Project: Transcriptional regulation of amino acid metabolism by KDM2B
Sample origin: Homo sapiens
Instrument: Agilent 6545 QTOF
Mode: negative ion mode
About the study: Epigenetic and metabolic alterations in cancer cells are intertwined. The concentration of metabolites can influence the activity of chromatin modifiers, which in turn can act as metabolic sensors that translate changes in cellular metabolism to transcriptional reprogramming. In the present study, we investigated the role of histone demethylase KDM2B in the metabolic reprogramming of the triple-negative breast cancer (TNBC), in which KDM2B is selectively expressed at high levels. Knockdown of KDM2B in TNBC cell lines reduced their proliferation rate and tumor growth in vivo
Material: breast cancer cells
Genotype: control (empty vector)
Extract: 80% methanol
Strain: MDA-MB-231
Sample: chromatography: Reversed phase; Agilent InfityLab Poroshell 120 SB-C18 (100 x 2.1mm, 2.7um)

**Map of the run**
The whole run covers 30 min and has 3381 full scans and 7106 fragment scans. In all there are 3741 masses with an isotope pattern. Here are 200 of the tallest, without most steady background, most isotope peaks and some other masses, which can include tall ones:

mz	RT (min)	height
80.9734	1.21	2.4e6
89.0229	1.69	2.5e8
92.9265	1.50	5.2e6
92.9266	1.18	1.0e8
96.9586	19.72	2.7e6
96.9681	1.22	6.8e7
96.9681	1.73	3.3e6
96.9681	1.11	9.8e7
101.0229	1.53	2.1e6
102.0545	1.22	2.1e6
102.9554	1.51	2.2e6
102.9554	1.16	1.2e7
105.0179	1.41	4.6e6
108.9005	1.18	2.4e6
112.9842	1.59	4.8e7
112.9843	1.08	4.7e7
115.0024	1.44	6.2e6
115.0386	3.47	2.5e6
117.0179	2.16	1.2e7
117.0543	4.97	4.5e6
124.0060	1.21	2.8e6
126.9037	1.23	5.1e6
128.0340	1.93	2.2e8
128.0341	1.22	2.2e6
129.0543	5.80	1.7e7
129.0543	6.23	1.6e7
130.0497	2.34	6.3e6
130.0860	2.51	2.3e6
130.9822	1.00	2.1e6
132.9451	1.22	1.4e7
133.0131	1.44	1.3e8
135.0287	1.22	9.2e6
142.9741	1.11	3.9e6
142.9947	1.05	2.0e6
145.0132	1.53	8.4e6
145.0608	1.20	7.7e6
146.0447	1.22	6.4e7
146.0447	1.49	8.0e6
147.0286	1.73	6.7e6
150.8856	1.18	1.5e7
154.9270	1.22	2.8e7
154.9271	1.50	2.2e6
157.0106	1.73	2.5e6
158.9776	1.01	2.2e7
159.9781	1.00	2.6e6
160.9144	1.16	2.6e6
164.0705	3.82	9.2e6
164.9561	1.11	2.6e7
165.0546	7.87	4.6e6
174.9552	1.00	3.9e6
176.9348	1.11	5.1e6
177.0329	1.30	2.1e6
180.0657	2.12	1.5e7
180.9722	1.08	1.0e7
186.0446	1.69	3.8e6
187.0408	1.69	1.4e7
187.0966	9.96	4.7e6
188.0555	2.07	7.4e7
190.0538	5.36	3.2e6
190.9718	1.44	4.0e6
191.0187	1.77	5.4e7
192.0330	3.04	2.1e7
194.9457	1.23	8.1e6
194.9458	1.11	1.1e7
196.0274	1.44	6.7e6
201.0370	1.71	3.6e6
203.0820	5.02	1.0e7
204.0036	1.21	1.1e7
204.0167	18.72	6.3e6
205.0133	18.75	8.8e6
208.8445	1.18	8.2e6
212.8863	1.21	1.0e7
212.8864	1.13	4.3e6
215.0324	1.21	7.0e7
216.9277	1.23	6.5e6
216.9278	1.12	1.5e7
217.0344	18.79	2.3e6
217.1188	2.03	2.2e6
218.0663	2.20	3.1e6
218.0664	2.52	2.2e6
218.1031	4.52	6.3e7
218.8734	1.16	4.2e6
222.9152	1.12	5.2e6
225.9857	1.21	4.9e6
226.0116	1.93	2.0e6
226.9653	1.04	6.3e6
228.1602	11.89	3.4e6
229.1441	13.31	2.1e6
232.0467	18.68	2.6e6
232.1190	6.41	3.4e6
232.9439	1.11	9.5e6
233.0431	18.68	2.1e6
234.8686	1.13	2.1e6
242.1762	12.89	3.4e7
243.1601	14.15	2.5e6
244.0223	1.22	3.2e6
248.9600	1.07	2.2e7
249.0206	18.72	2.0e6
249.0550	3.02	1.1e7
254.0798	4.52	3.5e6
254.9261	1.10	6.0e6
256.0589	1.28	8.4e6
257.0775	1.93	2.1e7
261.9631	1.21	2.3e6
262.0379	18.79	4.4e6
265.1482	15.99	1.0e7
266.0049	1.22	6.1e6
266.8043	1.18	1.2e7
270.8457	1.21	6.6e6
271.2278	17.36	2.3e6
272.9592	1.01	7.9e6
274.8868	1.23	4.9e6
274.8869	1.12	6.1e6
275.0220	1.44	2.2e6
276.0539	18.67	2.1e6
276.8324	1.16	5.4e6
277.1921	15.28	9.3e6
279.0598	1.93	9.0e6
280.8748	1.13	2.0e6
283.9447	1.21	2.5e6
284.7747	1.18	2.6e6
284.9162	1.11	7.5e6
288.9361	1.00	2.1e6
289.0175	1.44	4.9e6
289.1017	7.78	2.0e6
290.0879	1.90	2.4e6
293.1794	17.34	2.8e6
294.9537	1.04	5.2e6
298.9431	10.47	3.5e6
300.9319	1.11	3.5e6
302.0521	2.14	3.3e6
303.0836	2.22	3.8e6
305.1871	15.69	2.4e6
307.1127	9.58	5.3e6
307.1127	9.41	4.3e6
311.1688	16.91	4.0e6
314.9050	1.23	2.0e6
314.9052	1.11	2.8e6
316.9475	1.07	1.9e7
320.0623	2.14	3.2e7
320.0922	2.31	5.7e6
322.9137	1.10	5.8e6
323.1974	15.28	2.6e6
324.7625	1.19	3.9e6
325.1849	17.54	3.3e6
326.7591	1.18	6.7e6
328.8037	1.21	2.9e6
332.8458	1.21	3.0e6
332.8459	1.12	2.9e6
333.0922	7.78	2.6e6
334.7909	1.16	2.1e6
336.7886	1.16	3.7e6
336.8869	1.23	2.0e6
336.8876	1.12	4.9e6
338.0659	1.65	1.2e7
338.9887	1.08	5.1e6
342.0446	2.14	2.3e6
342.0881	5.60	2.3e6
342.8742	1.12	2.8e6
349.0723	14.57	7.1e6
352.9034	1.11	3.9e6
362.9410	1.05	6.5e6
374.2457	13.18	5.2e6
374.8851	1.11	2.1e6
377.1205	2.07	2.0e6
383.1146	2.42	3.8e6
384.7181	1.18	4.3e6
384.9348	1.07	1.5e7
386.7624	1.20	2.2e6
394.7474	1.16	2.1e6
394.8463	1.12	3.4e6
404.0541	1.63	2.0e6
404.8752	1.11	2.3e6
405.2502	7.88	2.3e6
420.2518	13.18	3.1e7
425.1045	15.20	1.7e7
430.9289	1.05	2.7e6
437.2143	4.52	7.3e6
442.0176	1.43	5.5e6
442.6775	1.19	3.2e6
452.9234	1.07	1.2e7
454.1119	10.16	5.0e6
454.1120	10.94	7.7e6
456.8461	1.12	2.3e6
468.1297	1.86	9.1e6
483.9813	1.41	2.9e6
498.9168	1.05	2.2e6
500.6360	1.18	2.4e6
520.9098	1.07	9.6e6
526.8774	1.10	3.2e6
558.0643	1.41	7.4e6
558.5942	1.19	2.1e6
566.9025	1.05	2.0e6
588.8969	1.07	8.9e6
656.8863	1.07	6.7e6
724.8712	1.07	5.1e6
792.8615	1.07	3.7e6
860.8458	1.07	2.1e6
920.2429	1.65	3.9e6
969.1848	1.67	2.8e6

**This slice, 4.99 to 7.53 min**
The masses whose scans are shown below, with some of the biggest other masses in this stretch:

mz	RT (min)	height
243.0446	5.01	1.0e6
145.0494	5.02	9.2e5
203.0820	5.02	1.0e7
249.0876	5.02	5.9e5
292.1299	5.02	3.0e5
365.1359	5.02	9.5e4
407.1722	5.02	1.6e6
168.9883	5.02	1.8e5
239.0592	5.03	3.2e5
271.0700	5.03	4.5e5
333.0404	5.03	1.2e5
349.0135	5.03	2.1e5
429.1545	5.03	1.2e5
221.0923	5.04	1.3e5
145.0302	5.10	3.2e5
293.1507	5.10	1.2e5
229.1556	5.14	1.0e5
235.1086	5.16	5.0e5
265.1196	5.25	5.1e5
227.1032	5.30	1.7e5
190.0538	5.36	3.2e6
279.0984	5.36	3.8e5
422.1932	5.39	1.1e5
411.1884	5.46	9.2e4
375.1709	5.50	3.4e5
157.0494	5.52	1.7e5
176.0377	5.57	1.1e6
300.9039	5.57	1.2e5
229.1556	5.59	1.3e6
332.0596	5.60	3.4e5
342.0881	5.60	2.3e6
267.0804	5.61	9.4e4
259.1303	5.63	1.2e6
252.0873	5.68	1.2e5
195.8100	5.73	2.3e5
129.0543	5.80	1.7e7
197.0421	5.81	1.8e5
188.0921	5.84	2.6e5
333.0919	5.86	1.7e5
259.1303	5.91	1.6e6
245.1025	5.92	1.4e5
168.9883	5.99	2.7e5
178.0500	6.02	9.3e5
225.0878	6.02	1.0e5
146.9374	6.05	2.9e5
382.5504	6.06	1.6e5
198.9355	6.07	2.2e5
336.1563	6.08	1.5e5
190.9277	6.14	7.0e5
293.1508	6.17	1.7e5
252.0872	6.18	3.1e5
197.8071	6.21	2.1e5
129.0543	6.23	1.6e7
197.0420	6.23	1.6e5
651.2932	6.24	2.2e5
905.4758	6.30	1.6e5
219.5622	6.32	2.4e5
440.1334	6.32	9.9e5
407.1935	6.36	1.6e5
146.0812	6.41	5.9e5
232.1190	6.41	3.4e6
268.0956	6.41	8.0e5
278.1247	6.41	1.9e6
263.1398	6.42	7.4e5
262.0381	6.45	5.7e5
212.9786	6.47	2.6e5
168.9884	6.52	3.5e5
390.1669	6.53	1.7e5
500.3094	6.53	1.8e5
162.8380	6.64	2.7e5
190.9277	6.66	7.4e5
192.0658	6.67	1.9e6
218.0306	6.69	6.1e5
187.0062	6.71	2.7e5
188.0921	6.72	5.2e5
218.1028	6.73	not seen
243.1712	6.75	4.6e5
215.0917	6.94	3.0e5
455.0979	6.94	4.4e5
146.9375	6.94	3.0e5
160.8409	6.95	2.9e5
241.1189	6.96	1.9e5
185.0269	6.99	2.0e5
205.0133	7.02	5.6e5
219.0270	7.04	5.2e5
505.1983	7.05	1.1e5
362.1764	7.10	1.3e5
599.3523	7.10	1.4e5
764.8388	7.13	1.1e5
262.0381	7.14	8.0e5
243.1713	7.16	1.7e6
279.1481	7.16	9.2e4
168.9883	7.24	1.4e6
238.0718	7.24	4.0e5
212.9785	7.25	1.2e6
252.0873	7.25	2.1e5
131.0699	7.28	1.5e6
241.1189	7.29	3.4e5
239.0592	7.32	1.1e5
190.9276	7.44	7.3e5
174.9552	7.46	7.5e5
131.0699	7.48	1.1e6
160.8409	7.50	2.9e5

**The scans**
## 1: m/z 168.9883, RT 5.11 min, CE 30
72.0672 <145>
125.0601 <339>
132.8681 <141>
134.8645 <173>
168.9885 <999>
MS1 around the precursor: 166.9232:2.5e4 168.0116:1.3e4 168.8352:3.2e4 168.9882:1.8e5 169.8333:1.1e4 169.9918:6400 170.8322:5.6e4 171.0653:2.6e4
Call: Likely inorganic or metal-containing ion. This scan alone may not settle the call. Estimated probability 0.78.

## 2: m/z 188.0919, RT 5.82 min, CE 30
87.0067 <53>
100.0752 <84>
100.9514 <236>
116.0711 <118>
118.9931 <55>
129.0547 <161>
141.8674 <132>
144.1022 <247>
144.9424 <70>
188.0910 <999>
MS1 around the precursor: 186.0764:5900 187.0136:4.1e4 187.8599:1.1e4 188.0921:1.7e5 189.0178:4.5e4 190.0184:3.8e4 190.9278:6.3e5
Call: Fragment formulas: 144.1022 C7H14NO2-, 129.0547 C6H9O3-, 116.0711 C5H10NO2-, 100.0752 C5H10NO-. C8H14NO4-; most likely C8H15NO4 as [M-H]-. No structure assigned.

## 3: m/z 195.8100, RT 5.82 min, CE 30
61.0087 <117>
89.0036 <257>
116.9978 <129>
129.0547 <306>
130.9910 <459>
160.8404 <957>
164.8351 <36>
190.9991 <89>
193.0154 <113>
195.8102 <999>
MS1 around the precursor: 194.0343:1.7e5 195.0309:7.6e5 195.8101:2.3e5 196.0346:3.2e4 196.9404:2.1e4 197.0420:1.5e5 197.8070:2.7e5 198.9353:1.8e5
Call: Likely inorganic or metal-containing ion. Estimated probability 0.80. The spectrum may be mixed.

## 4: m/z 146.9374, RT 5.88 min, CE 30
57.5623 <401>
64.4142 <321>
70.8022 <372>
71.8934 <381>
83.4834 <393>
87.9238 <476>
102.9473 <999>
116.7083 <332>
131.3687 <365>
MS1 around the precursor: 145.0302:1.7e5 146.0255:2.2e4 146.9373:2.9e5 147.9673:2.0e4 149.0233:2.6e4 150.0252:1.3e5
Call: Likely inorganic or metal-containing ion. Estimated probability 0.80.

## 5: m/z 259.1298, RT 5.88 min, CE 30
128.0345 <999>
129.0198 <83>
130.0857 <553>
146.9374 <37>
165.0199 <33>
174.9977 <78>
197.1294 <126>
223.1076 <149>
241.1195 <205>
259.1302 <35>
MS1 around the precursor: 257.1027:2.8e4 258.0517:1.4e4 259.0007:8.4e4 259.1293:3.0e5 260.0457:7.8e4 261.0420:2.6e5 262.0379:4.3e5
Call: Precursor loses 2 H2O to 223.1076, C5H7NO3 to 130.0857. Best ion formula, uncertain: C11H19N2O5-. This spectrum alone may not be enough to confirm it. Estimated probability 0.84.

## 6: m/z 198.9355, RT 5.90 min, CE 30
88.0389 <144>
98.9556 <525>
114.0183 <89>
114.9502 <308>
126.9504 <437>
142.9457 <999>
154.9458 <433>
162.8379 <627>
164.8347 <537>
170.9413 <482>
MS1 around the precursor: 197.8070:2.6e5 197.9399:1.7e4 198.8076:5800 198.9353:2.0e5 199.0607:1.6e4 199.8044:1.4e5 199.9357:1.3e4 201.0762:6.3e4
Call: Likely inorganic or metal-containing ion. Estimated probability 0.80.

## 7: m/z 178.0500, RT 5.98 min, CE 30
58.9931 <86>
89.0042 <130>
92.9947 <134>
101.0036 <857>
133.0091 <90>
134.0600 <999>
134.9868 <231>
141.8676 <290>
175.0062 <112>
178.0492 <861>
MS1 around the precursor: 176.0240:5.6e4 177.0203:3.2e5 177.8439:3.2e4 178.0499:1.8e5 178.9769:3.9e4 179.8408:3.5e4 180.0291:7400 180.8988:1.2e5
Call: Precursor loses CO2 to 134.0600. C9H8NO3-; most likely C9H9NO3 as [M-H]-. No structure assigned.

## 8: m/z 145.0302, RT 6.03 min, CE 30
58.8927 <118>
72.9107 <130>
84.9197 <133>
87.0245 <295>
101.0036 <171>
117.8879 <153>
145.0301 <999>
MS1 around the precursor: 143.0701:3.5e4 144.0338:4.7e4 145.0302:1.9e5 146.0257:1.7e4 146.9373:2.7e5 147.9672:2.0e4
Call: Likely inorganic or metal-containing ion. Estimated probability 0.65.

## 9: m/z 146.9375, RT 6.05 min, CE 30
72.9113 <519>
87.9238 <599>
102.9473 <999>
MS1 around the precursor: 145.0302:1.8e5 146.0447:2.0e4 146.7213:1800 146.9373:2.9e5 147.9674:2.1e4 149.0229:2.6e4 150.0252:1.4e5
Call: Likely inorganic or metal-containing ion. Estimated probability 0.80.

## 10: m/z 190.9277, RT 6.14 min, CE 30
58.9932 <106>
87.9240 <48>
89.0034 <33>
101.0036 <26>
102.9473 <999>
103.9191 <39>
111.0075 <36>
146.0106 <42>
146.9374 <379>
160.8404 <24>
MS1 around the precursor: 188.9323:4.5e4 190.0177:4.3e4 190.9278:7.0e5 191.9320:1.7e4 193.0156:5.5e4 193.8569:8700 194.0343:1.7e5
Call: Likely inorganic or metal-containing ion. Estimated probability 0.80.

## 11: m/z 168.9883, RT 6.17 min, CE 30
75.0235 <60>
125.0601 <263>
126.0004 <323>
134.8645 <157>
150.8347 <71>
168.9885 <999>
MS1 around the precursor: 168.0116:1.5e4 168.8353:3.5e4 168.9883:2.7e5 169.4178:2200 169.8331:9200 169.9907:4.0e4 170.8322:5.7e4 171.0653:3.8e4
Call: Likely inorganic or metal-containing ion. This scan alone may not settle the call. Estimated probability 0.78.

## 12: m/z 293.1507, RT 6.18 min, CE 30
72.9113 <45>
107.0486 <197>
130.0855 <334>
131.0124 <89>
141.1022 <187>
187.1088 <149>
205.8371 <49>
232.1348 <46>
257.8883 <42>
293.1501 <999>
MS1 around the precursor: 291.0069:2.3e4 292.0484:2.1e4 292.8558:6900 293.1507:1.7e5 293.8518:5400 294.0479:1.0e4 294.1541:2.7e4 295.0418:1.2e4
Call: [M-H]- of C15H22N2O4; a weak lead is H-Tyr-Leu-OH, CC(C)CC(NC(=O)C(N)Cc1ccc(O)cc1)C(=O)O or something close to it. This scan alone may not settle the call. Estimated probability 0.51.

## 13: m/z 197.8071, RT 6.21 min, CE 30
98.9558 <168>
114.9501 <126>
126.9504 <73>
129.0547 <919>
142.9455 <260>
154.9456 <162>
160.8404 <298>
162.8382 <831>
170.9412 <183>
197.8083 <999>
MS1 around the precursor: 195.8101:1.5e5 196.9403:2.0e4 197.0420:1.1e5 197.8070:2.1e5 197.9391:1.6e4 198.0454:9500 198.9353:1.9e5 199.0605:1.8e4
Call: Likely inorganic or metal-containing ion. Estimated probability 0.80.

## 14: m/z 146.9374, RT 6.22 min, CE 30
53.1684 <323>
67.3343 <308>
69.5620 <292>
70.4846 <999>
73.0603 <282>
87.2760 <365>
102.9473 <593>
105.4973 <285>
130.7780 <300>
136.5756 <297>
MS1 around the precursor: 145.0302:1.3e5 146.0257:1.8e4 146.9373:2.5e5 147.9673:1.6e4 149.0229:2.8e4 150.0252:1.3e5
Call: Likely inorganic or metal-containing ion. This scan alone may not settle the call. Estimated probability 0.78.

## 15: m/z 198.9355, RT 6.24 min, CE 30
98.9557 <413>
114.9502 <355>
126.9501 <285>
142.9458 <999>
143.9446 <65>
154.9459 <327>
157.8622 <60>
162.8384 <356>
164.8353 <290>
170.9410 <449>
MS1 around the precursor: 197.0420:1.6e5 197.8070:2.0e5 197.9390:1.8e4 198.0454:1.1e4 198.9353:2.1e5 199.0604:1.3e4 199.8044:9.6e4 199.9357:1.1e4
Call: Likely inorganic or metal-containing ion. Estimated probability 0.80.

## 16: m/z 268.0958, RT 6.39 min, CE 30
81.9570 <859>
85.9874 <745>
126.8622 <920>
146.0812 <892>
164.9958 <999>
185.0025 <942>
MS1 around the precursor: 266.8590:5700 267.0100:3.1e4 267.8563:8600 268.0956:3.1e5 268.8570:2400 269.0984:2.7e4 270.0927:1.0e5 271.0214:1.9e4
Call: Ion formula C10H19ClNO5-; adduct and structure open. This ion alone may not settle the call. Much of the strong signal is not assigned to this ion.

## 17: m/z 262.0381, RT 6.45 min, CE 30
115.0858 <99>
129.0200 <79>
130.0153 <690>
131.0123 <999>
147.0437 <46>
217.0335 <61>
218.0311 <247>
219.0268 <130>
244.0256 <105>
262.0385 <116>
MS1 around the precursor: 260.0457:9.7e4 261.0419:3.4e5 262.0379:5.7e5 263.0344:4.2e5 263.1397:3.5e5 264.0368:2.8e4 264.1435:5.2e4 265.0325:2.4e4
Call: Likely metal adduct ion. Estimated probability 0.60.

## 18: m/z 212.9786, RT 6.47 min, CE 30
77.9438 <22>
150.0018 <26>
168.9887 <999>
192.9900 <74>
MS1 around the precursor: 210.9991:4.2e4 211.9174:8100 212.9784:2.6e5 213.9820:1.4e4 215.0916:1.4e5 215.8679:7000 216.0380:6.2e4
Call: Precursor loses CO2 to 168.9887. [M-H]- of C4HF7O2, probably PFBA, O=C(O)C(F)(F)C(F)(F)C(F)(F)F. Estimated probability 0.71.
Structure candidates for C4HF7O2 [M-H]-, most likely first: 0.71 PFBA, O=C(O)C(F)(F)C(F)(F)C(F)(F)F; 0.29 something else

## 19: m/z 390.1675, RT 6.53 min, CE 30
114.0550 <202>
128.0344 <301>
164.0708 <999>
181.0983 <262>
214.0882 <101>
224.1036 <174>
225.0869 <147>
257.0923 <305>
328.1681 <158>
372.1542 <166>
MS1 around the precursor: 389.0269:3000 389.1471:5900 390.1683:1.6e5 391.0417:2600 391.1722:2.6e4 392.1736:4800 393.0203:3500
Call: Precursor loses H2O to 372.1542. Likely Pro-Glu-Phe, O=C(O)CCC(NC(=O)C1CCCN1)C(=O)NC(Cc1ccccc1)C(=O)O or a close isomer (C19H25N3O6, [M-H]-). Estimated probability 0.75.

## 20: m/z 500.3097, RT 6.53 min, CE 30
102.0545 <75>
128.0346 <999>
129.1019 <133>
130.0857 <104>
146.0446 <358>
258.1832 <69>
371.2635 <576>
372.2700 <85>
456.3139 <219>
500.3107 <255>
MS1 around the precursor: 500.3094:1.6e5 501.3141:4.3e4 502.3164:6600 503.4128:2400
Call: Precursor loses C5H7NO3 to 371.2635. C23H42N5O7-; most likely C23H43N5O7 as [M-H]-. No structure assigned. Estimated probability 0.84.

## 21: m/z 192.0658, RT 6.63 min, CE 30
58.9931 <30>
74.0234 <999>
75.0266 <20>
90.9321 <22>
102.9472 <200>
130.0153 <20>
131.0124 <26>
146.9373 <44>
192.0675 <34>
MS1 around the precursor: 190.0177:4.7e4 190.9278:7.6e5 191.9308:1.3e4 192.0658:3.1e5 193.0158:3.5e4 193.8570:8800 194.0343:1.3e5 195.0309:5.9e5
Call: C10H10NO3-; most likely C10H11NO3 as [M-H]-. No structure assigned. Estimated probability 0.88.
Structure candidates for C10H11NO3 [M-H]-, most likely first: 0.23 Phenylacetylglycine, O=C(O)CNC(=O)Cc1ccccc1; 0.77 something else

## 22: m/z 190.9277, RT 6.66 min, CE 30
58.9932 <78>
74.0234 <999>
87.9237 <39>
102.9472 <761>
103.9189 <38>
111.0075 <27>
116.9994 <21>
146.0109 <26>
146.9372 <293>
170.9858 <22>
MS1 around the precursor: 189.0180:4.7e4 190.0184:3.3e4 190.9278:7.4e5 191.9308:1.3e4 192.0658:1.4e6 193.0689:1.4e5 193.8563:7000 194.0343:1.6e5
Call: Likely inorganic or metal-containing ion. This scan alone may not settle the call. Estimated probability 0.78.

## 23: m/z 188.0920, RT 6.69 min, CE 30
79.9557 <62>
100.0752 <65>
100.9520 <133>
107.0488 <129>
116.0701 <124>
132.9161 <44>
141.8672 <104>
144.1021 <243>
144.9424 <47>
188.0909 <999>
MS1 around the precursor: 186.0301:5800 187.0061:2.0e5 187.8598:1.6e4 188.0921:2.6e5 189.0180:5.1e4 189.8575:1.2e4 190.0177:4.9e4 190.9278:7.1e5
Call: Precursor loses CO2 to 144.1021. C8H14NO4-; most likely C8H15NO4 as [M-H]-. No structure assigned. Estimated probability 0.89.

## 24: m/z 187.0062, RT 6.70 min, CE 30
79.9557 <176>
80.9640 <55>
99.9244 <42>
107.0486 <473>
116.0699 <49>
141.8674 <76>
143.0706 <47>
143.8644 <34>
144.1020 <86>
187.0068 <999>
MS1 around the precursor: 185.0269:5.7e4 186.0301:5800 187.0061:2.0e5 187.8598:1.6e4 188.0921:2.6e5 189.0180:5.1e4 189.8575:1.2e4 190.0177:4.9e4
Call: Precursor loses SO3 to 107.0486. [M-H]- of C7H8O4S; best candidate, uncertain: p-Cresol sulfate, Cc1ccc(OS(=O)(=O)O)cc1. This scan alone may not settle the call. Estimated probability 0.51.
Structure candidates for C7H8O4S [M-H]-, most likely first: 0.51 p-Cresol sulfate, Cc1ccc(OS(=O)(=O)O)cc1; 0.03 o-cresol sulfate, Cc1ccccc1OS(=O)(=O)O; 0.46 something else

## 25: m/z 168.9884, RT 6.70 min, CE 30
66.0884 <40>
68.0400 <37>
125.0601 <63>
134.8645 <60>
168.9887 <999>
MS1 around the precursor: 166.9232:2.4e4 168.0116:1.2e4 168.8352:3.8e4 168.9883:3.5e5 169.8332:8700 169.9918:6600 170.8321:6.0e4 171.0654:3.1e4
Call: Likely inorganic or metal-containing ion. This scan alone may not settle the call. Estimated probability 0.78.

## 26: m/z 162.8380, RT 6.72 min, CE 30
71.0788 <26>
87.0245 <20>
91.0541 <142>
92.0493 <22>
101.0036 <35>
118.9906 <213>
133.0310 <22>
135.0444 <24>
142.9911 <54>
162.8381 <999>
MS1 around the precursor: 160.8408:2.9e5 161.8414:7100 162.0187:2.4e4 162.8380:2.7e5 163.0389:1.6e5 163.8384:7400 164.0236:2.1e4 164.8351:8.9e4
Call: No annotation.

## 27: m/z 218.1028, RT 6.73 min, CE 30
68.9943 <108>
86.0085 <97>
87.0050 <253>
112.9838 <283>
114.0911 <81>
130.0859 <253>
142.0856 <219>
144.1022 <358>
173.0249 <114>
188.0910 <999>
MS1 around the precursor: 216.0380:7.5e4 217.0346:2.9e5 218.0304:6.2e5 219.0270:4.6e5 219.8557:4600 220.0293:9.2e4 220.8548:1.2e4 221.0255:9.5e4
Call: Precursor loses CH2O to 188.0910, C2H2O3 to 144.1022. C9H16NO5-; most likely C9H17NO5 as [M-H]-. No structure assigned. Estimated probability 0.86.

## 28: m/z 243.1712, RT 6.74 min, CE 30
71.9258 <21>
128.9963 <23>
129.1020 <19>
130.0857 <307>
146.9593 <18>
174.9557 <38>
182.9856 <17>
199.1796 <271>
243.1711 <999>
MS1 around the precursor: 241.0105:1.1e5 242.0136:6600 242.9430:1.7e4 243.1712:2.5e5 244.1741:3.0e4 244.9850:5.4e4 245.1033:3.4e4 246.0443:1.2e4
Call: Precursor loses CO2 to 199.1796. Candidate ion formulas, none certain: C12H23N2O3-, score 0.50.

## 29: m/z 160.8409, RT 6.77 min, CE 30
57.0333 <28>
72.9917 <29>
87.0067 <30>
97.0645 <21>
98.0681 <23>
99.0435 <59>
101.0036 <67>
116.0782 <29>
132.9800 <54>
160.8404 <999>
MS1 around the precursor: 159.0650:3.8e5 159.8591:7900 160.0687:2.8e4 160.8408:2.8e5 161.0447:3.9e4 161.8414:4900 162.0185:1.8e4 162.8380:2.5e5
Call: Likely inorganic or metal-containing ion. This scan alone may not settle the call. Estimated probability 0.78.

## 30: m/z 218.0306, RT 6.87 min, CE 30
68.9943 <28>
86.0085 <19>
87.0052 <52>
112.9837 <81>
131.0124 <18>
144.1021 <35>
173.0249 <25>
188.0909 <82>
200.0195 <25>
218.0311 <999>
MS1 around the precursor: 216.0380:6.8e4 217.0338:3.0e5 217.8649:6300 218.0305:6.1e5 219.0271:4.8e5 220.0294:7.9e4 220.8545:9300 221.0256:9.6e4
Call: Precursor loses H2O to 200.0195.

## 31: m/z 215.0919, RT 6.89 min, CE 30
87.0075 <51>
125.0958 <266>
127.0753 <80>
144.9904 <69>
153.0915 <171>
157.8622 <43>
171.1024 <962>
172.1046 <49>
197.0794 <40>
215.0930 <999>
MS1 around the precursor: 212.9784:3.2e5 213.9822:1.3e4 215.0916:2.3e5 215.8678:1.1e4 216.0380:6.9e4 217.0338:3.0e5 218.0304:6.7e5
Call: No confident match or formula.

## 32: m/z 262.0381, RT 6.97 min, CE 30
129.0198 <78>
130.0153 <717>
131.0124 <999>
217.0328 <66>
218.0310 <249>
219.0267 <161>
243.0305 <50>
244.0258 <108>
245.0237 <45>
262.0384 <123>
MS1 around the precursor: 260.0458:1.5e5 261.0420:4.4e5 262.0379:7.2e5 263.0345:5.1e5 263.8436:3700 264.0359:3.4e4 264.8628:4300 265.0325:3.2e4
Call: Likely metal adduct ion. Estimated probability 0.60.

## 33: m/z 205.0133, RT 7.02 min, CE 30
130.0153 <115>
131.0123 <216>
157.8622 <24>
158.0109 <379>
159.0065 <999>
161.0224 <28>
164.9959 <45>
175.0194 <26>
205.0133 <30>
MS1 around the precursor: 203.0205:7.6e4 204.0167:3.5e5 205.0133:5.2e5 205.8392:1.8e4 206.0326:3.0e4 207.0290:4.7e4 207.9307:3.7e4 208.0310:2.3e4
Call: Precursor loses CH2O2 to 159.0065, C2H2O3 to 131.0123. Candidate ion formulas, none certain: C5H6ClN4O3-, score 0.78.

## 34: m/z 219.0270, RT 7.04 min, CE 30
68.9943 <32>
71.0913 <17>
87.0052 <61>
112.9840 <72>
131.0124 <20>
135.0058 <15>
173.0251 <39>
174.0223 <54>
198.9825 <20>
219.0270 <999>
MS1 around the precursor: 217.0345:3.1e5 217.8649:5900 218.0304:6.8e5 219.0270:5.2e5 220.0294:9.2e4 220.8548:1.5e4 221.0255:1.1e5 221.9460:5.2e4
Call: No confident match or formula.

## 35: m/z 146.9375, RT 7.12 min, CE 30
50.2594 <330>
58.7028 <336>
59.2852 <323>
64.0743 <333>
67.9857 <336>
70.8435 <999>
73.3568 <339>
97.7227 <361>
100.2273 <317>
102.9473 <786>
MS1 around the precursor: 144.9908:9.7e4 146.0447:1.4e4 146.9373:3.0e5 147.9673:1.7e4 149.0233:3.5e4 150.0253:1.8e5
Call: Likely inorganic or metal-containing ion. This scan alone may not settle the call. Estimated probability 0.78.

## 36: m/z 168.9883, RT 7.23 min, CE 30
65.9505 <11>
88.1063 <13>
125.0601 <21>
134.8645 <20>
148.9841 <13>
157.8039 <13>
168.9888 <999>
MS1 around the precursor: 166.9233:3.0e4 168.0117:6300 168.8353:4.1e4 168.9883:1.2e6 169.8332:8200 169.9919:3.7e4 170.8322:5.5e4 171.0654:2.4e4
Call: Likely inorganic or metal-containing ion. Estimated probability 0.65.

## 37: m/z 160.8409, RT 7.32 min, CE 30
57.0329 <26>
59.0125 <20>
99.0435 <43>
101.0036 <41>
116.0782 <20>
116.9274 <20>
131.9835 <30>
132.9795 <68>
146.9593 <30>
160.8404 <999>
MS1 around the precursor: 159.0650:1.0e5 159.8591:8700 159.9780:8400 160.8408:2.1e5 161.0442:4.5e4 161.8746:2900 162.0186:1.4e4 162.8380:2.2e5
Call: Likely inorganic or metal-containing ion. This scan alone may not settle the call. Estimated probability 0.78.

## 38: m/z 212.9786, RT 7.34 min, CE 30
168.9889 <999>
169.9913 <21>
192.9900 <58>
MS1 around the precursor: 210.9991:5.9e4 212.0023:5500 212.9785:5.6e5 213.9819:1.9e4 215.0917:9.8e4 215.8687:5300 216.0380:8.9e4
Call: [M-H]- of C4HF7O2, probably PFBA, O=C(O)C(F)(F)C(F)(F)C(F)(F)F. This scan alone may not settle the call. Estimated probability 0.89.
Structure candidates for C4HF7O2 [M-H]-, most likely first: 0.89 PFBA, O=C(O)C(F)(F)C(F)(F)C(F)(F)F; 0.11 something else

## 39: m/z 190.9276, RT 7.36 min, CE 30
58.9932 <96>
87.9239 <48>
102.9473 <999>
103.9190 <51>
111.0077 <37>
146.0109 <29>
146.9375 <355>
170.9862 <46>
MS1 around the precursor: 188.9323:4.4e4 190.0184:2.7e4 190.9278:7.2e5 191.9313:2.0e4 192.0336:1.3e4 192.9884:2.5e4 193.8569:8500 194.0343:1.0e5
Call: Likely inorganic or metal-containing ion. Estimated probability 0.80.

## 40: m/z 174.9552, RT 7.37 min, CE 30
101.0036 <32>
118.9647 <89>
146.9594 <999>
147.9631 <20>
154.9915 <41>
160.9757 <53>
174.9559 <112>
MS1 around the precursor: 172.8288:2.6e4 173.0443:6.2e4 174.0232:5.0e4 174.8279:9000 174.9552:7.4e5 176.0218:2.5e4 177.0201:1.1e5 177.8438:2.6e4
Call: Likely inorganic or metal-containing ion. This scan alone may not settle the call. Estimated probability 0.78.

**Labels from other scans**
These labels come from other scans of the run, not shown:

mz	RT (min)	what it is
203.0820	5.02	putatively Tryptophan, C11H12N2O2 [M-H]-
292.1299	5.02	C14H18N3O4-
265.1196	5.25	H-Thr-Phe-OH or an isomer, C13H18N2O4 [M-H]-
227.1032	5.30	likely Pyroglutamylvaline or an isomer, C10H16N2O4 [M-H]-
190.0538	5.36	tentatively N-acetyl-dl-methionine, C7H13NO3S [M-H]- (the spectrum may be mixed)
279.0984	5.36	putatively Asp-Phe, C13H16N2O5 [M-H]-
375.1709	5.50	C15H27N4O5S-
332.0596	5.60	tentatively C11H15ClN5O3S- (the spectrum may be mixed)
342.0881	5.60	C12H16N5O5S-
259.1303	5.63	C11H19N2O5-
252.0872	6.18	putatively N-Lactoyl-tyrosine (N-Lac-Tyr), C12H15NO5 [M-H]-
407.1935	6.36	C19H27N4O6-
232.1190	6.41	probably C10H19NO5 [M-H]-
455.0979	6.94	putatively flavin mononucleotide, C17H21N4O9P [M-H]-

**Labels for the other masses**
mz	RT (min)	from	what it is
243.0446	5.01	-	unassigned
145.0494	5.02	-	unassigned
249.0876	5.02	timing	probably [M+HCOO]- of the molecule that gives 203.0820 (putatively Tryptophan)
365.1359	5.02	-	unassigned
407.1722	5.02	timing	probably [2M-H]- of the molecule that gives 203.0820 (putatively Tryptophan)
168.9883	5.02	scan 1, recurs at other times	probably an inorganic or metal-containing ion (perhaps background, or a peak's tail)
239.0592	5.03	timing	probably [M+Cl]- of the molecule that gives 203.0820 (putatively Tryptophan)
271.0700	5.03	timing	probably [M-H+HCOONa]- of the molecule that gives 203.0820 (putatively Tryptophan)
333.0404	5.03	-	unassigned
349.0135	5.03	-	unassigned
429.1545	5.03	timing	probably [2M+Na-2H]- of the molecule that gives 203.0820 (putatively Tryptophan)
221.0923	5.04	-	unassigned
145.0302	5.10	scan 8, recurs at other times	probably an inorganic or metal-containing ion (perhaps background, or a peak's tail)
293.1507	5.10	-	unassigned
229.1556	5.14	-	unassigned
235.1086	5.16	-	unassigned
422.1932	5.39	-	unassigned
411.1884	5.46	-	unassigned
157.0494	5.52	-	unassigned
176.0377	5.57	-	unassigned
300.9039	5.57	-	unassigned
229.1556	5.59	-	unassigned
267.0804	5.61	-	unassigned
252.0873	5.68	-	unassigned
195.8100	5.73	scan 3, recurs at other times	probably an inorganic or metal-containing ion (perhaps background, or a peak's tail)
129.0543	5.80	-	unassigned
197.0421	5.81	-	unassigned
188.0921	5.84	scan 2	probably C8H15NO4 [M-H]-
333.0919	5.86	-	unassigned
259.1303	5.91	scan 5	tentatively C11H19N2O5-
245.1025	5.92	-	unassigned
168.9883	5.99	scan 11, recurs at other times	probably an inorganic or metal-containing ion (perhaps background, or a peak's tail)
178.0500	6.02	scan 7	probably C9H9NO3 [M-H]-
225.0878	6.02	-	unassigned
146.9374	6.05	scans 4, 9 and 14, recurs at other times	probably an inorganic or metal-containing ion (perhaps background, or a peak's tail)
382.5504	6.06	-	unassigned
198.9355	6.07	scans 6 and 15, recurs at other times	probably an inorganic or metal-containing ion (perhaps background, or a peak's tail)
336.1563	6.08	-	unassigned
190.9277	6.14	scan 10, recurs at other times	probably an inorganic or metal-containing ion (perhaps background, or a peak's tail)
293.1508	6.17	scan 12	tentatively H-Tyr-Leu-OH or an isomer, C15H22N2O4 [M-H]-
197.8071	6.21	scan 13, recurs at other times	probably an inorganic or metal-containing ion (perhaps background, or a peak's tail)
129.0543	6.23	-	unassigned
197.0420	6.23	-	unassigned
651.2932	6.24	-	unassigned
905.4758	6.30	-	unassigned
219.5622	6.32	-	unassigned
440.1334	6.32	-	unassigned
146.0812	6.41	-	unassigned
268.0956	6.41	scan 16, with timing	probably [M+Cl]- of the molecule that gives 232.1190 (C10H19NO5)
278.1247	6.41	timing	probably [M+HCOO]- of the molecule that gives 232.1190 (C10H19NO5)
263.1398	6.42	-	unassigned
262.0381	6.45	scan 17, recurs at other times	probably a metal adduct ion (perhaps background, or a peak's tail)
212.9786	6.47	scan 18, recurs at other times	likely PFBA, C4HF7O2 [M-H]-, usually a lab contaminant (perhaps background, or a peak's tail)
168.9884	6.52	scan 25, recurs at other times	probably an inorganic or metal-containing ion (perhaps background, or a peak's tail)
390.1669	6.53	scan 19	likely Pro-Glu-Phe or an isomer, C19H25N3O6 [M-H]-
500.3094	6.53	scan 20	probably C23H43N5O7 [M-H]-
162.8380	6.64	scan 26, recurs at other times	unassigned (perhaps background, or a peak's tail)
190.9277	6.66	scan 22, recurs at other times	probably an inorganic or metal-containing ion (perhaps background, or a peak's tail)
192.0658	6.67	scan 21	probably C10H11NO3 [M-H]-
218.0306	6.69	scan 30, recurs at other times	unassigned (perhaps background, or a peak's tail)
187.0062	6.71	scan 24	tentatively p-Cresol sulfate, C7H8O4S [M-H]-
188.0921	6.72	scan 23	probably C8H15NO4 [M-H]-
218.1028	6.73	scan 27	probably C9H17NO5 [M-H]- (not in the survey scan, so doubtful)
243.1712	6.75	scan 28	unassigned
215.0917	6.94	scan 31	unassigned
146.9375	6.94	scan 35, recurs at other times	probably an inorganic or metal-containing ion (perhaps background, or a peak's tail)
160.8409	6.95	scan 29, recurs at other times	probably an inorganic or metal-containing ion (perhaps background, or a peak's tail)
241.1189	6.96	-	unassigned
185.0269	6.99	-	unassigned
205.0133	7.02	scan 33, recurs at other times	unassigned (perhaps background, or a peak's tail)
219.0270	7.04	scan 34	unassigned
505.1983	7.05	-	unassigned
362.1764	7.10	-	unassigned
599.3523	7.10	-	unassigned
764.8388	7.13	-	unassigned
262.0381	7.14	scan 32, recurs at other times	probably a metal adduct ion (perhaps background, or a peak's tail)
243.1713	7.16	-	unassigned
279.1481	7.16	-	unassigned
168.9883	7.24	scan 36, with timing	probably an in-source fragment of the molecule that gives 212.9785 (likely PFBA), usually a lab contaminant
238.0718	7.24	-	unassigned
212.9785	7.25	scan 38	likely PFBA, C4HF7O2 [M-H]-, usually a lab contaminant
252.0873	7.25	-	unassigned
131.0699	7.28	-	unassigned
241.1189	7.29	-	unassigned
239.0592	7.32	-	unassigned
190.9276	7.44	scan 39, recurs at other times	probably an inorganic or metal-containing ion (perhaps background, or a peak's tail)
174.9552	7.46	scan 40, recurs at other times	probably an inorganic or metal-containing ion (perhaps background, or a peak's tail)
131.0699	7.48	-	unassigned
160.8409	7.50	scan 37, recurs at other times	probably an inorganic or metal-containing ion (perhaps background, or a peak's tail)

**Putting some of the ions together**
- At 5.02 min, 6 masses probably come from one molecule, putatively Tryptophan (C11H12N2O2): 203.0820 [M-H]-, 249.0876 [M+HCOO]-, 239.0592 [M+Cl]-, 271.0700 [M-H+HCOONa]-, 407.1722 [2M-H]- and 429.1545 [2M+Na-2H]-.
- At 6.41 min, 3 masses probably come from one molecule, C10H19NO5: 232.1190 [M-H]-, 278.1247 [M+HCOO]- and 268.0956 [M+Cl]-.
- At 7.25 min, 2 masses probably come from one molecule, likely PFBA (C4HF7O2), usually a lab contaminant: 212.9785 [M-H]- and 168.9883 fragment.